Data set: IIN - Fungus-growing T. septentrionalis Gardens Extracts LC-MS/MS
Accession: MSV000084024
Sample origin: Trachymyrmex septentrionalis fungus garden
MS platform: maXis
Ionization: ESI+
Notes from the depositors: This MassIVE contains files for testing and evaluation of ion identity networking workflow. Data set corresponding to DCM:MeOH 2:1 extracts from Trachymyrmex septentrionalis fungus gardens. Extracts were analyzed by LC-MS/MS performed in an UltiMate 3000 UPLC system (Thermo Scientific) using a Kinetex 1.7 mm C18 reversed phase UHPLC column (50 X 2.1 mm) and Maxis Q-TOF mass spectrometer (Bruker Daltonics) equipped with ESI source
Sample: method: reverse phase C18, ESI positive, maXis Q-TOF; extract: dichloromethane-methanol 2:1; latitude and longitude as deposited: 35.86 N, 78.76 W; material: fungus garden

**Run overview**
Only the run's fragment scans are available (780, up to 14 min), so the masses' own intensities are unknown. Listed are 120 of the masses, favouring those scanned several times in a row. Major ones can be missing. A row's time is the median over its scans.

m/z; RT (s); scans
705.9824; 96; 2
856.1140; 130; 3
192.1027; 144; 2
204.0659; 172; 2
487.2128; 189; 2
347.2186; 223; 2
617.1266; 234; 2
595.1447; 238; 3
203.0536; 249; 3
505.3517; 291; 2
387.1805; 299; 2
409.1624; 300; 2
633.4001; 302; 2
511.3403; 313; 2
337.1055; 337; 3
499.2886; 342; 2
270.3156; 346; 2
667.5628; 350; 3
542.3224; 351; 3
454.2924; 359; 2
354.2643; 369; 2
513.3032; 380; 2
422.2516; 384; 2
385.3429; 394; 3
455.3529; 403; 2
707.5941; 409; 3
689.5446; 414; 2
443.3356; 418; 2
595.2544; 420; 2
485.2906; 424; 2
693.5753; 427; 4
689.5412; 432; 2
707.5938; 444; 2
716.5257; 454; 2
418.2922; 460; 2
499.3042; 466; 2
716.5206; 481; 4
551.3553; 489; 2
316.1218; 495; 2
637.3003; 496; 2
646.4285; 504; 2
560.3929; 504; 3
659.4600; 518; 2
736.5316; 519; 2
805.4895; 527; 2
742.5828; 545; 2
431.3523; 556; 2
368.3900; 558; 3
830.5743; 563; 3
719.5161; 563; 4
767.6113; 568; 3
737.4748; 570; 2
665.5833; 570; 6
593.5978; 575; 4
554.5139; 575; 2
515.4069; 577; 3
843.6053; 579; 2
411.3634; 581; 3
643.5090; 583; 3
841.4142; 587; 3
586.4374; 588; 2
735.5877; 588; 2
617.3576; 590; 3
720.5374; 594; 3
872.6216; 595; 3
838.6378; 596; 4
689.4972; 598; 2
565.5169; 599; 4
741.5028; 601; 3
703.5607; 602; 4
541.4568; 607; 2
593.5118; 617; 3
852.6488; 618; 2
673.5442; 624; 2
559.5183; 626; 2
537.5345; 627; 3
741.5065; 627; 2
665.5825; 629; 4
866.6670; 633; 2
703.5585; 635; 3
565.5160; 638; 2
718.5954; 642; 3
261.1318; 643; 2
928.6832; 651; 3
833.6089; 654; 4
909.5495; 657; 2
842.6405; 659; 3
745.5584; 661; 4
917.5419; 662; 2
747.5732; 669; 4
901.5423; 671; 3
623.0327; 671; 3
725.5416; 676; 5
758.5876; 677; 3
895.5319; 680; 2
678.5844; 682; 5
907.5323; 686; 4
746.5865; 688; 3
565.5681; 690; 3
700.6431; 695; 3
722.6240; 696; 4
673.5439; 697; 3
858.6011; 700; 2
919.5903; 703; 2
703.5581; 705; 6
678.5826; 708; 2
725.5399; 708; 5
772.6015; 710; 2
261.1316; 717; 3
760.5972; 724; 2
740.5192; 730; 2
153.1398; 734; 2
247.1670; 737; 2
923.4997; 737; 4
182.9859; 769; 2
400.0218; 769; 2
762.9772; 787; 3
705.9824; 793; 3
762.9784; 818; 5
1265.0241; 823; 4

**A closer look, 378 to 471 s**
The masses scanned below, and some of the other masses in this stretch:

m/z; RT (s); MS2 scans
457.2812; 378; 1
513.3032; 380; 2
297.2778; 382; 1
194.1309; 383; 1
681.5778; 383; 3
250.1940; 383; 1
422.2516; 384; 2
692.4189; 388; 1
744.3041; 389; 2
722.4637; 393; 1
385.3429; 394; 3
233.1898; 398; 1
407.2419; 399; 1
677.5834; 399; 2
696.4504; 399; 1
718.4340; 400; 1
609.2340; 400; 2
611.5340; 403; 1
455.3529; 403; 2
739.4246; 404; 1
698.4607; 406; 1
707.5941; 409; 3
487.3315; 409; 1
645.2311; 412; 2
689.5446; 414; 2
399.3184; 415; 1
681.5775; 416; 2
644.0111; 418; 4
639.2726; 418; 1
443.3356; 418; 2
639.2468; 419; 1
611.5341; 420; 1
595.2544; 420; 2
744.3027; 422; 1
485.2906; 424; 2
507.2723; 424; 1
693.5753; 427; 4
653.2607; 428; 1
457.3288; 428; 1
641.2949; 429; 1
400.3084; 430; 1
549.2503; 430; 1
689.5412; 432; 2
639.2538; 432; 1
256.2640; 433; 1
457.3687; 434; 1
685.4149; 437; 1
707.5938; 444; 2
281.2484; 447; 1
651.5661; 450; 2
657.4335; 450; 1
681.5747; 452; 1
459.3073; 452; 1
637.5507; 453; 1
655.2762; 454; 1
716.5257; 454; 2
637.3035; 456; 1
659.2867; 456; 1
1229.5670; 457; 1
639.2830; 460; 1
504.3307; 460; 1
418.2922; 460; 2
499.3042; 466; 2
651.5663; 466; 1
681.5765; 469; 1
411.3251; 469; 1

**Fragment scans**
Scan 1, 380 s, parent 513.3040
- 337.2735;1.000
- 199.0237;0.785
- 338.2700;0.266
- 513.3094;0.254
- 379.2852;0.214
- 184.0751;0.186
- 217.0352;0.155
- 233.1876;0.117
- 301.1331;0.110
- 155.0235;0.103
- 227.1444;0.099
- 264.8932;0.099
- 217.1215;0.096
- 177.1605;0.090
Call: Ion formula probably C27H45O9+.
Peak assignments: 199.0237 C8H7O6+ | 217.0352 C8H9O7+ | 217.1215 C14H17O2+ | 227.1444 C16H19O+ | 337.2735 C21H37O3+ | 379.2852 C23H39O4+ | 513.3094 precursor

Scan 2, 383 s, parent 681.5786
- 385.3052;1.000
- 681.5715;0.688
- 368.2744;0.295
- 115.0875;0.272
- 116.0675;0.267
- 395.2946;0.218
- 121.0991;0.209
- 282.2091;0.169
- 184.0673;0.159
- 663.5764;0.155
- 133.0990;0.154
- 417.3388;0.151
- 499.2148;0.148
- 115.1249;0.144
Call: By mass alone: 115.0875 C5H11N2O+. No confident formula. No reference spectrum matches.

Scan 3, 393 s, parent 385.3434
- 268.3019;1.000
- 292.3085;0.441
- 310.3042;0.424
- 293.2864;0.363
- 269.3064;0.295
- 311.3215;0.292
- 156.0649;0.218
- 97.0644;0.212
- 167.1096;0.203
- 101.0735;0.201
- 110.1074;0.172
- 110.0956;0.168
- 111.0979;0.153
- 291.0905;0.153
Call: Ion formula probably C22H45N2O3+. A better scan would help confirm this. Much of the strong signal is not assigned to this ion.

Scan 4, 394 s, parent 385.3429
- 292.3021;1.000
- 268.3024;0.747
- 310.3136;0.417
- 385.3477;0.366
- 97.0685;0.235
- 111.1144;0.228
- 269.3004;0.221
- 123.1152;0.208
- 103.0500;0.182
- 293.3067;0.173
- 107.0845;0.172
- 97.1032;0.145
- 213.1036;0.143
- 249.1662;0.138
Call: Ion formula probably C22H45N2O3+. A better scan would help confirm this.

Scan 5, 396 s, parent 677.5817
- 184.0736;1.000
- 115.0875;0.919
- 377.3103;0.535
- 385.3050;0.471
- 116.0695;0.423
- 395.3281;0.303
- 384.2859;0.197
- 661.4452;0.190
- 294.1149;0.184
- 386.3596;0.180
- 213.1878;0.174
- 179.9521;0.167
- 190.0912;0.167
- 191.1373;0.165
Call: By mass alone: 116.0695 C5H10NO2+, 115.0875 C5H11N2O+. No confident formula. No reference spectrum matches.

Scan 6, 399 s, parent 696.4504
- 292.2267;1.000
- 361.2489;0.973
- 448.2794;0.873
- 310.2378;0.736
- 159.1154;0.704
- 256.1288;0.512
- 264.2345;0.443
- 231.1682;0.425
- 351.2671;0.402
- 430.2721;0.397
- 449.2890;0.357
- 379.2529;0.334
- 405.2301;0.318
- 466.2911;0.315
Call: C35H62N5O9+; most likely C35H61N5O9 as [M+H]+. No structure assigned.
Candidates for C35H61N5O9 [M+H]+, with the chance of each: Stephensiolide J, CCCCCCCCC=CCCCC(=O)NC1C(=O)NC(CO)C(=O)NC(CO)C(=O)NC(C(C)C)C(=O)NC(C(C)CC)C(=O)OC1C: 0.17 | something else: 0.83
Peak assignments: 159.1154 C12H15+ | 256.1288 C11H18N3O4+ | 292.2267 C18H30NO2+ | 310.2378 C18H32NO3+ | 351.2671 C25H35O+ | 361.2489 C21H33N2O3+ | 379.2529 C16H35N4O6+ | 405.2301 C23H33O6+ | 466.2911 C24H40N3O6+

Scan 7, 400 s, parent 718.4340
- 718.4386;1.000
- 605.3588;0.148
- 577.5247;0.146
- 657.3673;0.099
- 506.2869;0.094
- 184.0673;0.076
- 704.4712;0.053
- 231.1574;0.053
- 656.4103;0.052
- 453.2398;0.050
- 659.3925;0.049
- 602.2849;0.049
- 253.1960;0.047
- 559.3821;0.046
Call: Elutes with scan 6, and the two masses fit one molecule, C35H61N5O9, as [M+H]+ there and [M+Na]+ here. So this ion is probably C35H61N5NaO9+.
Peak assignments: 253.1960 C19H25+ | 657.3673 C34H54N2NaO9+ | 659.3925 C34H56N2NaO9+ | 718.4386 precursor

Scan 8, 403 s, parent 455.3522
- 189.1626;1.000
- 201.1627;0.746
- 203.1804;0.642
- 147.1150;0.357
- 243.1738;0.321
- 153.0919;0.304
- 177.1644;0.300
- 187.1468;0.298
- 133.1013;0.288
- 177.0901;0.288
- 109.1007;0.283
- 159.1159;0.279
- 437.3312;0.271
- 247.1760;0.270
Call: Composition C30H47O3+; not identified further.
Candidates for C30H46O3 [M+H]+, with the chance of each: Sanguisorbigenin, CC1=C(C)C2C3=CCC4C5(C)CCC(O)C(C)(C)C5CCC4(C)C3(C)CCC2(C(=O)O)CC1: 0.05 | 3-Hydroxy-11-ursen-28,13-olide, CC1CCC23CCC4(C)C5(C)CCC6C(C)(C)C(O)CCC6(C)C5C=CC4(OC2=O)C3C1C: 0.05 | something else: 0.90
Peak assignments: 109.1007 C8H13+ | 133.1013 C10H13+ | 153.0919 C9H13O2+ | 159.1159 C12H15+ | 177.0901 C11H13O2+ | 177.1644 C13H21+ | 187.1468 C14H19+ | 189.1626 C14H21+ | 201.1627 C15H21+ | 203.1804 C15H23+ | 243.1738 C17H23O+

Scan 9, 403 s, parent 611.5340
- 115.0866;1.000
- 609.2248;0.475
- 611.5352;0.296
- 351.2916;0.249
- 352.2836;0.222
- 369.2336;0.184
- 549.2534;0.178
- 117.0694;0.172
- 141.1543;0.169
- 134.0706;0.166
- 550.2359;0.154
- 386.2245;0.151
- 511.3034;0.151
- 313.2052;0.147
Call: By mass alone: 115.0866 C5H11N2O+. No confident formula. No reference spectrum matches.

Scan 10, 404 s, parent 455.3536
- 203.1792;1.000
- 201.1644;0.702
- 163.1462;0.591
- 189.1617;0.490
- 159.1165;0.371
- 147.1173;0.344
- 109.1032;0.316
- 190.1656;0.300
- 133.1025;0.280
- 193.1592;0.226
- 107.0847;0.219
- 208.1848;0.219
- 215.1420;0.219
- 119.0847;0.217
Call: Ion formula probably C30H47O3+. Much of the strong signal is not assigned to this ion.

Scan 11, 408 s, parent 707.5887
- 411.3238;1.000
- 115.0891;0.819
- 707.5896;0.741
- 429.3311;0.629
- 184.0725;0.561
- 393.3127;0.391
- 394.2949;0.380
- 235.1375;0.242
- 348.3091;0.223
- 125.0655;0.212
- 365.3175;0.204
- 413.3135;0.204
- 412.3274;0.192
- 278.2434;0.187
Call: No confident formula. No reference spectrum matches.

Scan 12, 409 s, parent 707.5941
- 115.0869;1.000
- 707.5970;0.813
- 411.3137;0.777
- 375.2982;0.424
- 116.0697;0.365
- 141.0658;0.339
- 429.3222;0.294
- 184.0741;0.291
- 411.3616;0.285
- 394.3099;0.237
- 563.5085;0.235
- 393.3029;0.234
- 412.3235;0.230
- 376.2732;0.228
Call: By mass alone: 116.0697 C5H10NO2+, 115.0869 C5H11N2O+. No confident formula. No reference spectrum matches.

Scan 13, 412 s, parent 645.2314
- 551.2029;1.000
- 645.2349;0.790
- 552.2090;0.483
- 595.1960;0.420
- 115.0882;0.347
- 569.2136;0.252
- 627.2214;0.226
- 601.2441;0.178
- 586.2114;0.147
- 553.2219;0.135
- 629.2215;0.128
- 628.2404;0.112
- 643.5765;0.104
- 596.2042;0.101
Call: Losses from the precursor: H2O to 627.2214, CO2 to 601.2441. No confident formula. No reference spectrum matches.

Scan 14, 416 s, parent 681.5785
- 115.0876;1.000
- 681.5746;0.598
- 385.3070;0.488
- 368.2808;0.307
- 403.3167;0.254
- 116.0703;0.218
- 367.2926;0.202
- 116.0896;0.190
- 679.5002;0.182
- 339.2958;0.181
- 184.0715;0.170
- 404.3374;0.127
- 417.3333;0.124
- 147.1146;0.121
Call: Ion formula probably C40H77N2O6+.
Candidates for C40H76N2O6 [M+H]+, with the chance of each: CCCCCCCCCCCCCC(CC(=O)NC(CCCN)C(=O)O)OC(=O)C(O)CCCCCCCCC1CC1CCCCCC: 0.25 | CCCCCCCCCCCCCC(CC(=O)NC(CCCN)C(=O)O)OC(=O)CC(O)CCCCCCCC1CC1CCCCCC: 0.04 | something else: 0.71
Peak assignments: 115.0876 C5H11N2O+ | 116.0703 C5H10NO2+ | 367.2926 C21H39N2O3+ | 368.2808 C21H38NO4+ | 385.3070 C21H41N2O4+ | 403.3167 C21H43N2O5+ | 404.3374 C22H46NO5+ | 417.3333 C22H45N2O5+ | 681.5746 precursor

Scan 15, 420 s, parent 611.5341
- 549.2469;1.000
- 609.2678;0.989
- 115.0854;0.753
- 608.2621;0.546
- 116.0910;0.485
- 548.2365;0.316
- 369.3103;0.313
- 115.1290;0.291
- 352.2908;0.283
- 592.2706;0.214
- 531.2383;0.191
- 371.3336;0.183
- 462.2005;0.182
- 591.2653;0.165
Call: Ion formula probably C36H71N2O5+. A better scan would help confirm this. Much of the strong signal is not assigned to this ion.

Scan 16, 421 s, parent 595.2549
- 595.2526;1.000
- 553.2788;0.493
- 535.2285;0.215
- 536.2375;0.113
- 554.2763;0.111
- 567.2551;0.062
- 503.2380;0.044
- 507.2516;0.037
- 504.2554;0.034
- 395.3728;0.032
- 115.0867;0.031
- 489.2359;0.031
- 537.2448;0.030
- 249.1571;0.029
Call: C34H35N4O6+; most likely C34H34N4O6 as [M+H]+. No structure assigned.

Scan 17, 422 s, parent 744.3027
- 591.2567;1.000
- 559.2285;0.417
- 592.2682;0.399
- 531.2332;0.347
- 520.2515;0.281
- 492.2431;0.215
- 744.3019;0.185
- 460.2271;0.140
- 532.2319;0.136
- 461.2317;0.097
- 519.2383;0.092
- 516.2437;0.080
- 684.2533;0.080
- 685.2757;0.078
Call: Candidate ion formulas, none certain: C29H50N3O19+ 0.13; C41H46NO12+ 0.11. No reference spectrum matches.

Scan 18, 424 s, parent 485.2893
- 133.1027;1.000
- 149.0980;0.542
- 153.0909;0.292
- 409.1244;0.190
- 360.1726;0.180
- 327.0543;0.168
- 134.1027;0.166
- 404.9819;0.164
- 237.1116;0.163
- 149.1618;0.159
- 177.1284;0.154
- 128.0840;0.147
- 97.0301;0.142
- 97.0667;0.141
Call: Ion formula probably C29H41O6+. Much of the strong signal is not assigned to this ion.

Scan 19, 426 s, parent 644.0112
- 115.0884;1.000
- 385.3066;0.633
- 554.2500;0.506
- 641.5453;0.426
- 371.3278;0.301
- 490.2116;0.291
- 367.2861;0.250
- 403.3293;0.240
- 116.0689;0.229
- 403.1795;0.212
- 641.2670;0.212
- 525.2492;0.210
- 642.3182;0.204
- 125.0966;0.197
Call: No confident formula. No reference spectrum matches.

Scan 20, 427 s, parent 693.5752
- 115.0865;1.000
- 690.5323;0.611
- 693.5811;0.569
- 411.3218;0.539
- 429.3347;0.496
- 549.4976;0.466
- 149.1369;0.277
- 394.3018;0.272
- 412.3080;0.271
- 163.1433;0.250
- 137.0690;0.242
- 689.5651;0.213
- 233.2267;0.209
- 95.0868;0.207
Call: By mass alone: 163.1433 C7H19N2O2+, 115.0865 C5H11N2O+, 95.0868 C7H11+. No confident formula. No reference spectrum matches.

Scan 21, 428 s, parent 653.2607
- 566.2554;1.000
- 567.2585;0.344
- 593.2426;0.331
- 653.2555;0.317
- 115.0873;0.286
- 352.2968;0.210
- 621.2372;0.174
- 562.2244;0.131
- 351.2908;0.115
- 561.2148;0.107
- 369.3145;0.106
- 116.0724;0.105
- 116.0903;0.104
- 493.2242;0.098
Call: Losses from the precursor: CH4O to 621.2372, C2H4O2 to 593.2426. By mass alone: 115.0873 C5H11N2O+. No confident formula. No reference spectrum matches.

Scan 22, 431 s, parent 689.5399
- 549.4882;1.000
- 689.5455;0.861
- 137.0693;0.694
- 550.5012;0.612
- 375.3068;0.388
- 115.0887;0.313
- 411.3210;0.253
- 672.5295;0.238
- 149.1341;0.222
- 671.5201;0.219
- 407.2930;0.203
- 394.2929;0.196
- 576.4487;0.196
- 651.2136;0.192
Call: Ion formula probably C39H74N2NaO6+. Another ion of the same compound would help confirm this.
Peak assignments: 137.0693 C5H10N2NaO+ | 375.3068 C28H39+ | 407.2930 C23H39N2O4+ | 550.5012 C38H64NO+ | 689.5455 precursor

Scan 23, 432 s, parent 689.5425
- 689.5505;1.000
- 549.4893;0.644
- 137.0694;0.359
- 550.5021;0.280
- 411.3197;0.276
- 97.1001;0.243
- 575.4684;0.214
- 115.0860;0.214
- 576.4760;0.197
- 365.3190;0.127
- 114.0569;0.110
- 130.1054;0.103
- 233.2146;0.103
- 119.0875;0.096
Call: By mass alone: 115.0860 C5H11N2O+, 97.1001 C7H13+. No confident formula. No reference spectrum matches.

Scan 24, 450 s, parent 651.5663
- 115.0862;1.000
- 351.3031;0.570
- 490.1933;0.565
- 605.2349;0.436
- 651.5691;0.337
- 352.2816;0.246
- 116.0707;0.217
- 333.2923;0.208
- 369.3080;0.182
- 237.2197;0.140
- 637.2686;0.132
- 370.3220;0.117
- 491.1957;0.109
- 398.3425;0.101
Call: Ion formula probably C39H75N2O5+.
Candidates for C39H74N2O5 [M+H]+, with the chance of each: CCCCCCCCC=CCCCCCCCC(=O)OC(CCCCCCCC)CCCCCCC(=O)NC(CCCN)C(=O)O: 0.20 | something else: 0.80
Peak assignments: 115.0862 C5H11N2O+ | 116.0707 C5H10NO2+ | 237.2197 C16H29O+ | 333.2923 C21H37N2O+ | 352.2816 C21H38NO3+ | 369.3080 C21H41N2O3+ | 651.5691 precursor

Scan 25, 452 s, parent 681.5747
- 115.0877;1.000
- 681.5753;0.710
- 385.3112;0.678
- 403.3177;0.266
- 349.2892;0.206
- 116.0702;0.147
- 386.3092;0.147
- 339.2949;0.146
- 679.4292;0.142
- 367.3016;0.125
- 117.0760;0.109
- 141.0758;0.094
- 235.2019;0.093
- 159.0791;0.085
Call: Ion formula probably C40H77N2O6+. A better scan would help confirm this.
Candidates for C40H76N2O6 [M+H]+, with the chance of each: CCCCCCCCCCCCCC(CC(=O)NC(CCCN)C(=O)O)OC(=O)C(O)CCCCCCCCC1CC1CCCCCC: 0.24 | CCCCCCCCCCCCCC(CC(=O)NC(CCCN)C(=O)O)OC(=O)CC(O)CCCCCCCC1CC1CCCCCC: 0.20 | something else: 0.56
Peak assignments: 115.0877 C5H11N2O+ | 116.0702 C5H10NO2+ | 159.0791 C11H11O+ | 235.2019 C11H27N2O3+ | 349.2892 C26H37+ | 367.3016 C26H39O+ | 403.3177 C21H43N2O5+ | 681.5753 precursor

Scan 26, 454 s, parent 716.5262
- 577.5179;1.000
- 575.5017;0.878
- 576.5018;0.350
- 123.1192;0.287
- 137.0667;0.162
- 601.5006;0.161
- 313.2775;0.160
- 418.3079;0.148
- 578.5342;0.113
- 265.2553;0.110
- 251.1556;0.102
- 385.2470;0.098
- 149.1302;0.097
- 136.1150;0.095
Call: Probably PE 34:2, C39H74NO8P, as [M+H]+. A better scan would help confirm this.
Peak assignments: 385.2470 C21H38O4P+ | 418.3079 C22H45NO4P+ | 575.5017 C37H67O4+ | 577.5179 C37H69O4+

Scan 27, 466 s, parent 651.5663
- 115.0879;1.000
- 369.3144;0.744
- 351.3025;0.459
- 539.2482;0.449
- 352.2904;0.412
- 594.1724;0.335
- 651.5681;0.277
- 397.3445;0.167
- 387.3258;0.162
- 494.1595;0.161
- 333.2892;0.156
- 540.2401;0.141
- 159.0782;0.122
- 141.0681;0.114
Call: Ion formula probably C39H75N2O5+. A better scan would help confirm this.

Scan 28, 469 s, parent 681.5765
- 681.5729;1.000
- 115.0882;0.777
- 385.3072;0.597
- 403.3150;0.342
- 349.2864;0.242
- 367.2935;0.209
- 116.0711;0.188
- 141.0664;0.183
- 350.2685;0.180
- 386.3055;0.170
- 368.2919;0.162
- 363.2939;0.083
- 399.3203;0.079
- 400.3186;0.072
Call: Ion formula probably C40H77N2O6+.
Candidates for C40H76N2O6 [M+H]+, with the chance of each: CCCCCCCCCCCCCC(CC(=O)NC(CCCN)C(=O)O)OC(=O)C(O)CCCCCCCCC1CC1CCCCCC: 0.21 | CCCCCCCCCCCCCC(CC(=O)NC(CCCN)C(=O)O)OC(=O)CC(O)CCCCCCCC1CC1CCCCCC: 0.06 | something else: 0.73
Peak assignments: 116.0711 C5H10NO2+ | 141.0664 C6H9N2O2+ | 350.2685 C21H36NO3+ | 367.2935 C21H39N2O3+ | 385.3072 C21H41N2O4+ | 399.3203 C22H43N2O4+ | 403.3150 C21H43N2O5+ | 681.5729 precursor

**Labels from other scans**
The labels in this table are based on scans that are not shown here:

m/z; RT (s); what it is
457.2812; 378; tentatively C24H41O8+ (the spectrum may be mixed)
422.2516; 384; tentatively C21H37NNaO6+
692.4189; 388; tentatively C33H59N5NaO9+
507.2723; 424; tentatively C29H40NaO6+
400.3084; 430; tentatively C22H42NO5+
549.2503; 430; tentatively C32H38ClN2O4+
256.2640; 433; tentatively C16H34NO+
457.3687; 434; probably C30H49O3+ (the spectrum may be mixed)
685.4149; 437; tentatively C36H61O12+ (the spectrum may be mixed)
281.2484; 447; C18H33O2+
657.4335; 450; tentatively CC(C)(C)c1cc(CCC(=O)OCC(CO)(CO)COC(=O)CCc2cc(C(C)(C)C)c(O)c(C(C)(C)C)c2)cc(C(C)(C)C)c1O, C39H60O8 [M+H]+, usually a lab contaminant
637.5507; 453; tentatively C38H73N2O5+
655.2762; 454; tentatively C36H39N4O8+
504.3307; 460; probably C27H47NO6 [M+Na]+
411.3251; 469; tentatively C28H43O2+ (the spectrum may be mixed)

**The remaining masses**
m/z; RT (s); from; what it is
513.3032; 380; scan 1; tentatively C27H45O9+
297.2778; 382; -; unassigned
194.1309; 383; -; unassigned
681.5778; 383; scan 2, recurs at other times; unassigned (perhaps background, or a peak's tail)
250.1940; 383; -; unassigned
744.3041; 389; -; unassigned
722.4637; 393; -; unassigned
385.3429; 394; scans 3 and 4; tentatively C22H45N2O3+ (the spectrum may be mixed)
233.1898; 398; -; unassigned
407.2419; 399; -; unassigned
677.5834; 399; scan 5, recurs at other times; unassigned (perhaps background, or a peak's tail)
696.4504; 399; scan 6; probably C35H61N5O9 [M+H]+
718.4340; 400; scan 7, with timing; probably [M+Na]+ of the molecule that gives 696.4504 (C35H61N5O9)
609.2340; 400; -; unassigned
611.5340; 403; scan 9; unassigned
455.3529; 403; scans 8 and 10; C30H47O3+
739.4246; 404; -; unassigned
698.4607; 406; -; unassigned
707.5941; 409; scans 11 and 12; unassigned
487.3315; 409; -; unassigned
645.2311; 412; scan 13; unassigned
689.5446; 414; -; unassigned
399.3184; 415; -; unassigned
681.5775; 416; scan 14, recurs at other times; tentatively C40H77N2O6+ (perhaps background, or a peak's tail)
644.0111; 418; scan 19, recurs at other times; unassigned (perhaps background, or a peak's tail)
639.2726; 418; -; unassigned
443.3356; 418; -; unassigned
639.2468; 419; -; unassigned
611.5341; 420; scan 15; tentatively C36H71N2O5+ (the spectrum may be mixed)
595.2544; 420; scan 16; probably C34H34N4O6 [M+H]+
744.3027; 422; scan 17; unassigned
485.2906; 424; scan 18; tentatively C29H41O6+ (the spectrum may be mixed)
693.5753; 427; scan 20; unassigned
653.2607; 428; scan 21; unassigned
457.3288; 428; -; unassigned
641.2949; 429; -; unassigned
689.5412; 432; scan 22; tentatively C39H74N2NaO6+
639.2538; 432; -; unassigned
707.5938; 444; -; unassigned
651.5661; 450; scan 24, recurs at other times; tentatively C39H75N2O5+ (perhaps background, or a peak's tail)
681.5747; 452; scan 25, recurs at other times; tentatively C40H77N2O6+ (perhaps background, or a peak's tail)
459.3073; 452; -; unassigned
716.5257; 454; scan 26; likely PE 34:2, C39H74NO8P [M+H]+
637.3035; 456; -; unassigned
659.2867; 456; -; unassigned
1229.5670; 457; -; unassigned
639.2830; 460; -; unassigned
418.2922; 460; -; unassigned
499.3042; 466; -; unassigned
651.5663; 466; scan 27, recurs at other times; tentatively C39H75N2O5+ (perhaps background, or a peak's tail)
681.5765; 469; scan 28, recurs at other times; tentatively C40H77N2O6+ (perhaps background, or a peak's tail)

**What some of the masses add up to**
- At 399 s, 2 masses probably come from one molecule, C35H61N5O9: 696.4504 [M+H]+ and 718.4340 [M+Na]+.